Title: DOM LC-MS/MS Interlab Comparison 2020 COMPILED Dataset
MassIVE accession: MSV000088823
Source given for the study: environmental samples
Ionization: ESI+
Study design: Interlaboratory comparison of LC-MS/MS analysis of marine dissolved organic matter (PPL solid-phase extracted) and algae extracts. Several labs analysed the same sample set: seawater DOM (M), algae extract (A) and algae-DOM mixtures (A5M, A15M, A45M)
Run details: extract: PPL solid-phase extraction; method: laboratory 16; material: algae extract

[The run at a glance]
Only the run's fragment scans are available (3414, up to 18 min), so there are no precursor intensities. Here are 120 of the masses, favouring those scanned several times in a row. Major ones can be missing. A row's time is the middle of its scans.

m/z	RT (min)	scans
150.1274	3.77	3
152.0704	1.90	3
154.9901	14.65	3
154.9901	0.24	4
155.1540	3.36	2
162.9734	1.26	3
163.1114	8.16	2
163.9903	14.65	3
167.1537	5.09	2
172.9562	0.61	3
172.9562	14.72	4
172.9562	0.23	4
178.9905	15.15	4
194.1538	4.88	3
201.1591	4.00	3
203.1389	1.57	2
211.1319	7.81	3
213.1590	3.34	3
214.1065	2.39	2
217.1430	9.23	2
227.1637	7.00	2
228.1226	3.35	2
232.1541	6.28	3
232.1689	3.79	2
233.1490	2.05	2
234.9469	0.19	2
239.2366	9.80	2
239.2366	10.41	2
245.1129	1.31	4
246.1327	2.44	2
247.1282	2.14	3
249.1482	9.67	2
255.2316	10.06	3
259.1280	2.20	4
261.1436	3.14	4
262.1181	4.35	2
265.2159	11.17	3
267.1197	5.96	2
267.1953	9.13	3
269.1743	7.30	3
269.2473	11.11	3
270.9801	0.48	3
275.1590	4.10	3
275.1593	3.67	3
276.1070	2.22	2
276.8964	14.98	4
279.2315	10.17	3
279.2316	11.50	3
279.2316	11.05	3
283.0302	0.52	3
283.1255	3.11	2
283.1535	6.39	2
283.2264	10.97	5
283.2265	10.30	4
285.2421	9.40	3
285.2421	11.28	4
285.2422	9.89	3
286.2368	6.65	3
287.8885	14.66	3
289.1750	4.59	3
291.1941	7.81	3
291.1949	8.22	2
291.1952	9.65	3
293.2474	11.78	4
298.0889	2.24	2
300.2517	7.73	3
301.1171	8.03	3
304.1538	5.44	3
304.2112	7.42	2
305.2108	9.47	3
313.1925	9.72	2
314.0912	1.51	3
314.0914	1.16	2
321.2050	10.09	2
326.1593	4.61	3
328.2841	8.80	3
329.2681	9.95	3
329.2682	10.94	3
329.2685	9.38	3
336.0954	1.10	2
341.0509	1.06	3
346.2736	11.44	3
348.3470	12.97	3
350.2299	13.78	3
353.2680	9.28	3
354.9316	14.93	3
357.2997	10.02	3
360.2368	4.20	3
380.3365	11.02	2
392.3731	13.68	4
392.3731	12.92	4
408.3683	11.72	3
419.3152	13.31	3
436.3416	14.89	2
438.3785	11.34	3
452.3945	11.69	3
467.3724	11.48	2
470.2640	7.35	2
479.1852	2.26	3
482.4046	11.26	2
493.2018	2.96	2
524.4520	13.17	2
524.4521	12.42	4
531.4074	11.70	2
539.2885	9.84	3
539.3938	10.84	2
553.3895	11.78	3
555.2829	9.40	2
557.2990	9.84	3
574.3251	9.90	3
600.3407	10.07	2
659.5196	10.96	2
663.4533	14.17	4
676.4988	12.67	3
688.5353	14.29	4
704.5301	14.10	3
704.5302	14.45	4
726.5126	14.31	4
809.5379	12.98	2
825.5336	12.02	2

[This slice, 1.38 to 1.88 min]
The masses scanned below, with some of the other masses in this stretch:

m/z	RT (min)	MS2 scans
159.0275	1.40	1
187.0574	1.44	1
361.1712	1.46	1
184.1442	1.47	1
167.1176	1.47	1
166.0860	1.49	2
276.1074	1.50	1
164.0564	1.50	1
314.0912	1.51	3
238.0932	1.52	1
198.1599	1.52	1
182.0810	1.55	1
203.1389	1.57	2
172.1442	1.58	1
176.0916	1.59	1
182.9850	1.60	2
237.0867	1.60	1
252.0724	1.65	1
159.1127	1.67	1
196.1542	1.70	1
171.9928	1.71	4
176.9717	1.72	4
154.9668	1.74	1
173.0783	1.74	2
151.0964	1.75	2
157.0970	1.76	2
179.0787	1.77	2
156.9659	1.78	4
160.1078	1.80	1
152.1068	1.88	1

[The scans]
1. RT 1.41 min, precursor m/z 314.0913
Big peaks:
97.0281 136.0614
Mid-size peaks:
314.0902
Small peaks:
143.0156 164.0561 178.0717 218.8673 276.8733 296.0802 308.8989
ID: 5'-Deoxy-5'-(methylsulfinyl)adenosine, C11H15N5O4S, [M+H]+, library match (level 2). SMILES CS(=O)CC1OC(n2cnc3c(N)ncnc32)C(O)C1O.
Peaks:
- 97.0281 = C5H5O2+
- 136.0614 = C5H6N5+ protonated adenine
- 143.0156 = C6H7O2S+
- 164.0561 = C6H6N5O+
- 178.0717 = C7H8N5O+
- 314.0902 = precursor

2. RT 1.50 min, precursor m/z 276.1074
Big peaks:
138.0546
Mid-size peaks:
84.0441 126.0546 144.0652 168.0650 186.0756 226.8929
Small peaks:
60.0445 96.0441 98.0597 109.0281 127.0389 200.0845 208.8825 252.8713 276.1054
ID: The ion is C11H18NO7+. (p = 1.00). Class: Organooxygen compounds.
Peaks:
- 84.0441 = C4H6NO+
- 96.0441 = C5H6NO+
- 98.0597 = C5H8NO+
- 126.0546 = C6H8NO2+
- 138.0546 = C7H8NO2+
- 144.0652 = C6H10NO3+
- 168.0650 = C8H10NO3+
- 186.0756 = C8H12NO4+ (C3H6O3 lost)
- 276.1054 = precursor

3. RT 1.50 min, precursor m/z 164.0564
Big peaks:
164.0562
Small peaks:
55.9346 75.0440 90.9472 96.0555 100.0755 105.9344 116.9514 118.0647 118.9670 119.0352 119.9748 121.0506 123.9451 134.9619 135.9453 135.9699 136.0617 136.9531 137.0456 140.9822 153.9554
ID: Tentatively Pterin, Nc1nc(O)c2nccnc2n1 or a related isomer (C6H5N5O, [M+H]+).

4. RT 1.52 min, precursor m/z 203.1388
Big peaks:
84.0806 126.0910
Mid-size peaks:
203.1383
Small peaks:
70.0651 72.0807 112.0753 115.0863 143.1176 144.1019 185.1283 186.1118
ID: The ion is C9H19N2O3+. (p = 1.00).
Peaks:
- 70.0651 = C4H8N+
- 84.0806 = C5H10N+
- 115.0863 = C5H11N2O+ (C4H8O2 lost)
- 126.0910 = C7H12NO+ (C2H7NO2 lost)
- 143.1176 = C7H15N2O+ (C2H4O2 lost)
- 144.1019 = C7H14NO2+ (C2H5NO lost)
- 186.1118 = C9H16NO3+ (NH3 lost)
- 203.1383 = precursor

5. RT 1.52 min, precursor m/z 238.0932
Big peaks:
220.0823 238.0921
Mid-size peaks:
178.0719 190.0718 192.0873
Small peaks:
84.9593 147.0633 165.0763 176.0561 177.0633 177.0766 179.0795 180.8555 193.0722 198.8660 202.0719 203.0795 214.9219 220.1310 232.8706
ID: C9H12N5O3+; most likely C9H11N5O3 as [M+H]+. No structure assigned. (p = 0.97).
Structure candidates for C9H11N5O3 [M+H]+, most likely first:
- Biopterin, CC(O)C(O)c1cnc2[nH]c(=N)nc(O)c2n1, p=25%
- 2-amino-6-(2,3-dihydroxypropyl)-3H-pteridin-4-one, Nc1nc2ncc(CC(O)CO)nc2c(=O)[nH]1 (in silico), p=6%
- none of these, p=69%
Peaks:
- 165.0763 = C7H9N4O+ (C2H3NO2 lost)
- 176.0561 = C7H6N5O+ (C2H6O2 lost)
- 178.0719 = C7H8N5O+ (C2H4O2 lost)
- 190.0718 = C8H8N5O+ (CH4O2 lost)
- 192.0873 = C8H10N5O+ (CH2O2 lost)
- 193.0722 = C8H9N4O2+ (CH3NO lost)
- 202.0719 = C9H8N5O+ (2 H2O lost)
- 220.0823 = C9H10N5O2+ (H2O lost)
- 238.0921 = precursor

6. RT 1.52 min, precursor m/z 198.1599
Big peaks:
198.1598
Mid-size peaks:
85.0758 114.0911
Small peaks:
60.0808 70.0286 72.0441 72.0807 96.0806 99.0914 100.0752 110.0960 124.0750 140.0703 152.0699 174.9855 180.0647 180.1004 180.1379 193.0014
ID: The ion is C10H20N3O+. (p = 0.99).
Peaks:
- 72.0441 = C3H6NO+
- 72.0807 = C4H10N+
- 85.0758 = C4H9N2+
- 99.0914 = C5H11N2+ (C5H9NO lost)
- 114.0911 = C6H12NO+ (C4H8N2 lost)
- 198.1598 = precursor

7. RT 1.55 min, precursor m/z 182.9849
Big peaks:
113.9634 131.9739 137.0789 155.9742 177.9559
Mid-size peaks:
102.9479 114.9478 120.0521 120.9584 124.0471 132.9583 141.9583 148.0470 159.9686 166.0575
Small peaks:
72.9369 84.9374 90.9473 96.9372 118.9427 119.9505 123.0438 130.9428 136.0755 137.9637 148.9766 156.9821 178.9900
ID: Reads as inorganic or metal-containing ion. (p = 0.80)

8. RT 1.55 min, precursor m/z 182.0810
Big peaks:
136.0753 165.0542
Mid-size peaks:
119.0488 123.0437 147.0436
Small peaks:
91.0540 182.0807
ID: [M+H]+ of Tyrosine (C9H11NO3); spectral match. NC(Cc1ccc(O)cc1)C(=O)O.
Peaks:
- 91.0540 = C7H7+ (C2H5NO3 lost)
- 119.0488 = C8H7O+ (CH5NO2 lost)
- 123.0437 = C7H7O2+ (C2H5NO lost)
- 136.0753 = C8H10NO+ (CH2O2 lost)
- 147.0436 = C9H7O2+ (H2O + NH3 lost)
- 165.0542 = C9H9O3+ (NH3 lost)
- 182.0807 = precursor

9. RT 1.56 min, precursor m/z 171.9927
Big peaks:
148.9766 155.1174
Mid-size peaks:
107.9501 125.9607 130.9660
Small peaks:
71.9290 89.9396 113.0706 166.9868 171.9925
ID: Reads as inorganic or metal-containing ion. (p = 0.80)

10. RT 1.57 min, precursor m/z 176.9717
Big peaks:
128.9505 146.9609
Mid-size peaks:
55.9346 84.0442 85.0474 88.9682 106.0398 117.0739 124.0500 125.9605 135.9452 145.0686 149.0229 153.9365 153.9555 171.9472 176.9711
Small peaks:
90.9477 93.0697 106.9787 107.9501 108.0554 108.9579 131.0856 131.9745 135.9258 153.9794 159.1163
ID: Reads as inorganic or metal-containing ion. (p = 0.80)

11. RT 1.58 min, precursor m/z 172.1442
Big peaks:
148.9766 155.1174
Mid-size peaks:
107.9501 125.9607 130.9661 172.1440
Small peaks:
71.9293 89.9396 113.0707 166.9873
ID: The ion is C8H18N3O+. Some main peaks are unassigned, so the spectrum may be mixed.

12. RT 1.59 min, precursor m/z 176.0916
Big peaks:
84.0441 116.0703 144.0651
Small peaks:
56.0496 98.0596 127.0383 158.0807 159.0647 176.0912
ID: Tentatively dimethyl 2-aminopentanedioate, COC(=O)CCC(N)C(=O)OC (C7H13NO4, [M+H]+). (p = 0.70).
Structure candidates for C7H13NO4 [M+H]+, most likely first:
- dimethyl 2-aminopentanedioate, COC(=O)CCC(N)C(=O)OC, p=70%
- none of these, p=30%
Peaks:
- 56.0496 = C3H6N+
- 84.0441 = C4H6NO+ (C3H8O3 lost)
- 116.0703 = C5H10NO2+ (C2H4O2 lost)
- 144.0651 = C6H10NO3+ (CH4O lost)
- 158.0807 = C7H12NO3+ (H2O lost)
- 159.0647 = C7H11O4+ (NH3 lost)
- 176.0912 = precursor

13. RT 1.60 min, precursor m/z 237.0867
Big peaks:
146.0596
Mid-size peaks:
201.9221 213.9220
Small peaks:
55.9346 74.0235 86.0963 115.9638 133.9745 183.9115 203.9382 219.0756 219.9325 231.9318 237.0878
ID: Ion formula probably C11H13N2O4+. (p = 0.54).
Structure candidates for C11H12N2O4 [M+H]+, most likely first:
- 3-(3-hydroxy-2-oxo-2,3-dihydro-1H-indol-3-yl)-alanine, NC(CC1(O)C(=O)Nc2ccccc21)C(=O)O, p=19%
- 2-amino-3-[(3S)-3-hydroperoxyindol-3-yl]propanoic acid, NC(CC1(OO)C=Nc2ccccc21)C(=O)O, p=4%
- none of these, p=77%
Peaks:
- 74.0235 = C2H4NO2+
- 146.0596 = C9H8NO+ (C2H5NO3 lost)
- 237.0878 = precursor

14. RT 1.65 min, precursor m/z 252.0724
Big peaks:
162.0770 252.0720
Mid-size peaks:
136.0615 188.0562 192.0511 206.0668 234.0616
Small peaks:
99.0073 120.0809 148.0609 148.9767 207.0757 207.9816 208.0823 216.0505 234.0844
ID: Likely 2-(9H-purin-6-ylamino)butanedioic acid, O=C(O)CC(Nc1ncnc2[nH]cnc12)C(=O)O (C9H9N5O4, [M+H]+). (p = 0.70). Class: Carboxylic acids and derivatives.
Structure candidates for C9H9N5O4 [M+H]+, most likely first:
- 2-(9H-purin-6-ylamino)butanedioic acid, O=C(O)CC(Nc1ncnc2[nH]cnc12)C(=O)O, p=70%
- none of these, p=30%
Peaks:
- 136.0615 = C5H6N5+ protonated adenine
- 162.0770 = C7H8N5+ (C2H2O4 lost)
- 188.0562 = C8H6N5O+ (CH2O2 + H2O lost)
- 192.0511 = C7H6N5O2+ (*C(Nc1ncnc2[nH]cnc12)C(=O)O)
- 206.0668 = C8H8N5O2+ (CH2O2 lost)
- 208.0823 = C8H10N5O2+ (CO2 lost)
- 234.0616 = C9H8N5O3+ (H2O lost)
- 252.0720 = precursor

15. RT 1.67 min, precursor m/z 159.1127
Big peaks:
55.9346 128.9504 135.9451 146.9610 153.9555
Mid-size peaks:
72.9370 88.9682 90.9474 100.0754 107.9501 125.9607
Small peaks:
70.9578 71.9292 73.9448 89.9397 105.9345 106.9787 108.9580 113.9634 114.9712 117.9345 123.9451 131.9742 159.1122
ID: Ion formula probably C7H15N2O2+. This spectrum alone may not be enough to confirm it. Some main peaks are unassigned, so the spectrum may be mixed.

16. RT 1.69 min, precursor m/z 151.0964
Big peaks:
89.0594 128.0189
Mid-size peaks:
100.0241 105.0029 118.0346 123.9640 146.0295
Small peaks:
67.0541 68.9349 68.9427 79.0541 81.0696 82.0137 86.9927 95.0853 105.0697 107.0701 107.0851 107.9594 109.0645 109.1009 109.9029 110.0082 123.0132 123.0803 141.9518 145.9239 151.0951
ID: C6H15O4+; most likely C6H14O4 as [M+H]+. No structure assigned. Some main peaks are unassigned, so the spectrum may be mixed.

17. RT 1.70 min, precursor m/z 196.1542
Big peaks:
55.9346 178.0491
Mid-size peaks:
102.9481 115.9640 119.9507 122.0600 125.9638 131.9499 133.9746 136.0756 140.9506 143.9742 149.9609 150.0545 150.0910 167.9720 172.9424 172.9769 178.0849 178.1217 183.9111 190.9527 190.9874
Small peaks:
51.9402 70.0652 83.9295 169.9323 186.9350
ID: Not annotated.

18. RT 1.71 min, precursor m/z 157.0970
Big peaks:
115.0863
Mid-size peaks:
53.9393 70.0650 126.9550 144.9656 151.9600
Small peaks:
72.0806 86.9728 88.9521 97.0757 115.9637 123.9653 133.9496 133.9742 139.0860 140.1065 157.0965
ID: C7H13N2O2+; most likely C7H12N2O2 as [M+H]+. No structure assigned. (p = 0.94).
Structure candidates for C7H12N2O2 [M+H]+, most likely first:
- CC(=O)NC1CCCNC1=O, p=10%
- none of these, p=90%
Peaks:
- 70.0650 = C4H8N+ (C3H5NO2 lost)
- 115.0863 = C5H11N2O+ (C2H2O lost)
- 139.0860 = C7H11N2O+ (H2O lost)
- 157.0965 = precursor

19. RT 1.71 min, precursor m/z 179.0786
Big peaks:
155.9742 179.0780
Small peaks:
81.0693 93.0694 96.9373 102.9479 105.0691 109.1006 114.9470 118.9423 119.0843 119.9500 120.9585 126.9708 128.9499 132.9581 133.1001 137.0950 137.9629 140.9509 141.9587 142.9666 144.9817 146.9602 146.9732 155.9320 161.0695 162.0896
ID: Comes out with scan 18, and the two masses fit one molecule, C7H12N2O2, as [M+H]+ there and [M+Na]+ here. The ion is then C7H12N2NaO2+.

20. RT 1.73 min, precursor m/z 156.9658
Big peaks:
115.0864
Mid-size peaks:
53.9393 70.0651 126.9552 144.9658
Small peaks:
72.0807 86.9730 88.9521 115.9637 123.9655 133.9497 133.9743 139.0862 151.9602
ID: Reads as inorganic or metal-containing ion. (p = 0.80)

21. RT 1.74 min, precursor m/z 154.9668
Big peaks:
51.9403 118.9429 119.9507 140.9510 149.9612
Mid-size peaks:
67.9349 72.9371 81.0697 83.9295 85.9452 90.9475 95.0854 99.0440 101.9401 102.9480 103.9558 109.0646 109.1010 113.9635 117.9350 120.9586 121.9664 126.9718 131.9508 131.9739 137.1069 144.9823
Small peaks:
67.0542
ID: Reads as inorganic or metal-containing ion. (p = 0.80)

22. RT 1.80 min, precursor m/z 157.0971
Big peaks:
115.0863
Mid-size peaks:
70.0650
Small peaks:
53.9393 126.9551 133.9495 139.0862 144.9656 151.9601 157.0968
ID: C7H13N2O2+; most likely C7H12N2O2 as [M+H]+. No structure assigned. (p = 0.93).
Structure candidates for C7H12N2O2 [M+H]+, most likely first:
- CC(=O)NC1CCCNC1=O, p=10%
- none of these, p=90%
Peaks:
- 70.0650 = C4H8N+ (C3H5NO2 lost)
- 115.0863 = C5H11N2O+ (C2H2O lost)
- 139.0862 = C7H11N2O+ (H2O lost)
- 157.0968 = precursor

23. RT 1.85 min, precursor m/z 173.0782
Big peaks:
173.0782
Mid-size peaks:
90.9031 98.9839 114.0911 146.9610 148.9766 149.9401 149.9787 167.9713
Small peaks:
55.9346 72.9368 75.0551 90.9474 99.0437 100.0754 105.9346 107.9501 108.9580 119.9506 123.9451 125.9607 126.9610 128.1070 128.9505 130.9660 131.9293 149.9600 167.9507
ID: Appears at about the same time as scan 16, and together they fit one molecule, C6H14O4, as [M+H]+ there and [M+Na]+ here. From this scan alone: Reads as inorganic or metal-containing ion. A better scan would help confirm this. (p = 0.78)

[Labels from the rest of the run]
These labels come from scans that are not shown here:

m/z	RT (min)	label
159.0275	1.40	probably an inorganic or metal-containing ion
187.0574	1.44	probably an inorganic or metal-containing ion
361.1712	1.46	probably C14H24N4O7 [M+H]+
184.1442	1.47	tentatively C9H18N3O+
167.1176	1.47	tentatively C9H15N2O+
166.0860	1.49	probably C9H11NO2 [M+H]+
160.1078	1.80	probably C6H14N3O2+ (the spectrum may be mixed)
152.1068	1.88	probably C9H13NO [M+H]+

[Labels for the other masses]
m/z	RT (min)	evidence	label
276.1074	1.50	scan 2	C11H18NO7+
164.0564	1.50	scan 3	tentatively Pterin or an isomer, C6H5N5O [M+H]+
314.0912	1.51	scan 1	putatively 5'-Deoxy-5'-(methylsulfinyl)adenosine, C11H15N5O4S [M+H]+
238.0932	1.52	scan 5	probably C9H11N5O3 [M+H]+
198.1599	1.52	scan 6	C10H20N3O+
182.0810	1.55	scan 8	putatively Tyrosine, C9H11NO3 [M+H]+
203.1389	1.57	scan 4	C9H19N2O3+
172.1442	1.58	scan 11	probably C8H18N3O+ (the spectrum may be mixed)
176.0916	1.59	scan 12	tentatively dimethyl 2-aminopentanedioate, C7H13NO4 [M+H]+
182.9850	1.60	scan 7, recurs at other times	probably an inorganic or metal-containing ion (perhaps background, or a peak's tail)
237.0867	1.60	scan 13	tentatively C11H13N2O4+
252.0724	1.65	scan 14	likely 2-(9H-purin-6-ylamino)butanedioic acid, C9H9N5O4 [M+H]+
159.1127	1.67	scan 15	tentatively C7H15N2O2+ (the spectrum may be mixed)
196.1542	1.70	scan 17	not assigned
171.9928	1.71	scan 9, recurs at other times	probably an inorganic or metal-containing ion (perhaps background, or a peak's tail)
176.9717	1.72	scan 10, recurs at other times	probably an inorganic or metal-containing ion (perhaps background, or a peak's tail)
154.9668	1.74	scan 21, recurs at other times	probably an inorganic or metal-containing ion (perhaps background, or a peak's tail)
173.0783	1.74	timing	probably [M+Na]+ of the molecule that gives 151.0964 (C6H14O4)
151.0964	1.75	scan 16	probably C6H14O4 [M+H]+ (the spectrum may be mixed)
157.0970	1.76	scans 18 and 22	probably C7H12N2O2 [M+H]+
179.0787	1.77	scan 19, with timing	probably [M+Na]+ of the molecule that gives 157.0970 (C7H12N2O2)
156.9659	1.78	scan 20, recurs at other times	probably an inorganic or metal-containing ion (perhaps background, or a peak's tail)

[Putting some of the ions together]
- At 1.75 min, 2 masses probably come from one molecule, C6H14O4: 151.0964 [M+H]+ and 173.0783 [M+Na]+.
- At 1.76 min, 2 masses probably come from one molecule, C7H12N2O2: 157.0970 [M+H]+ and 179.0787 [M+Na]+.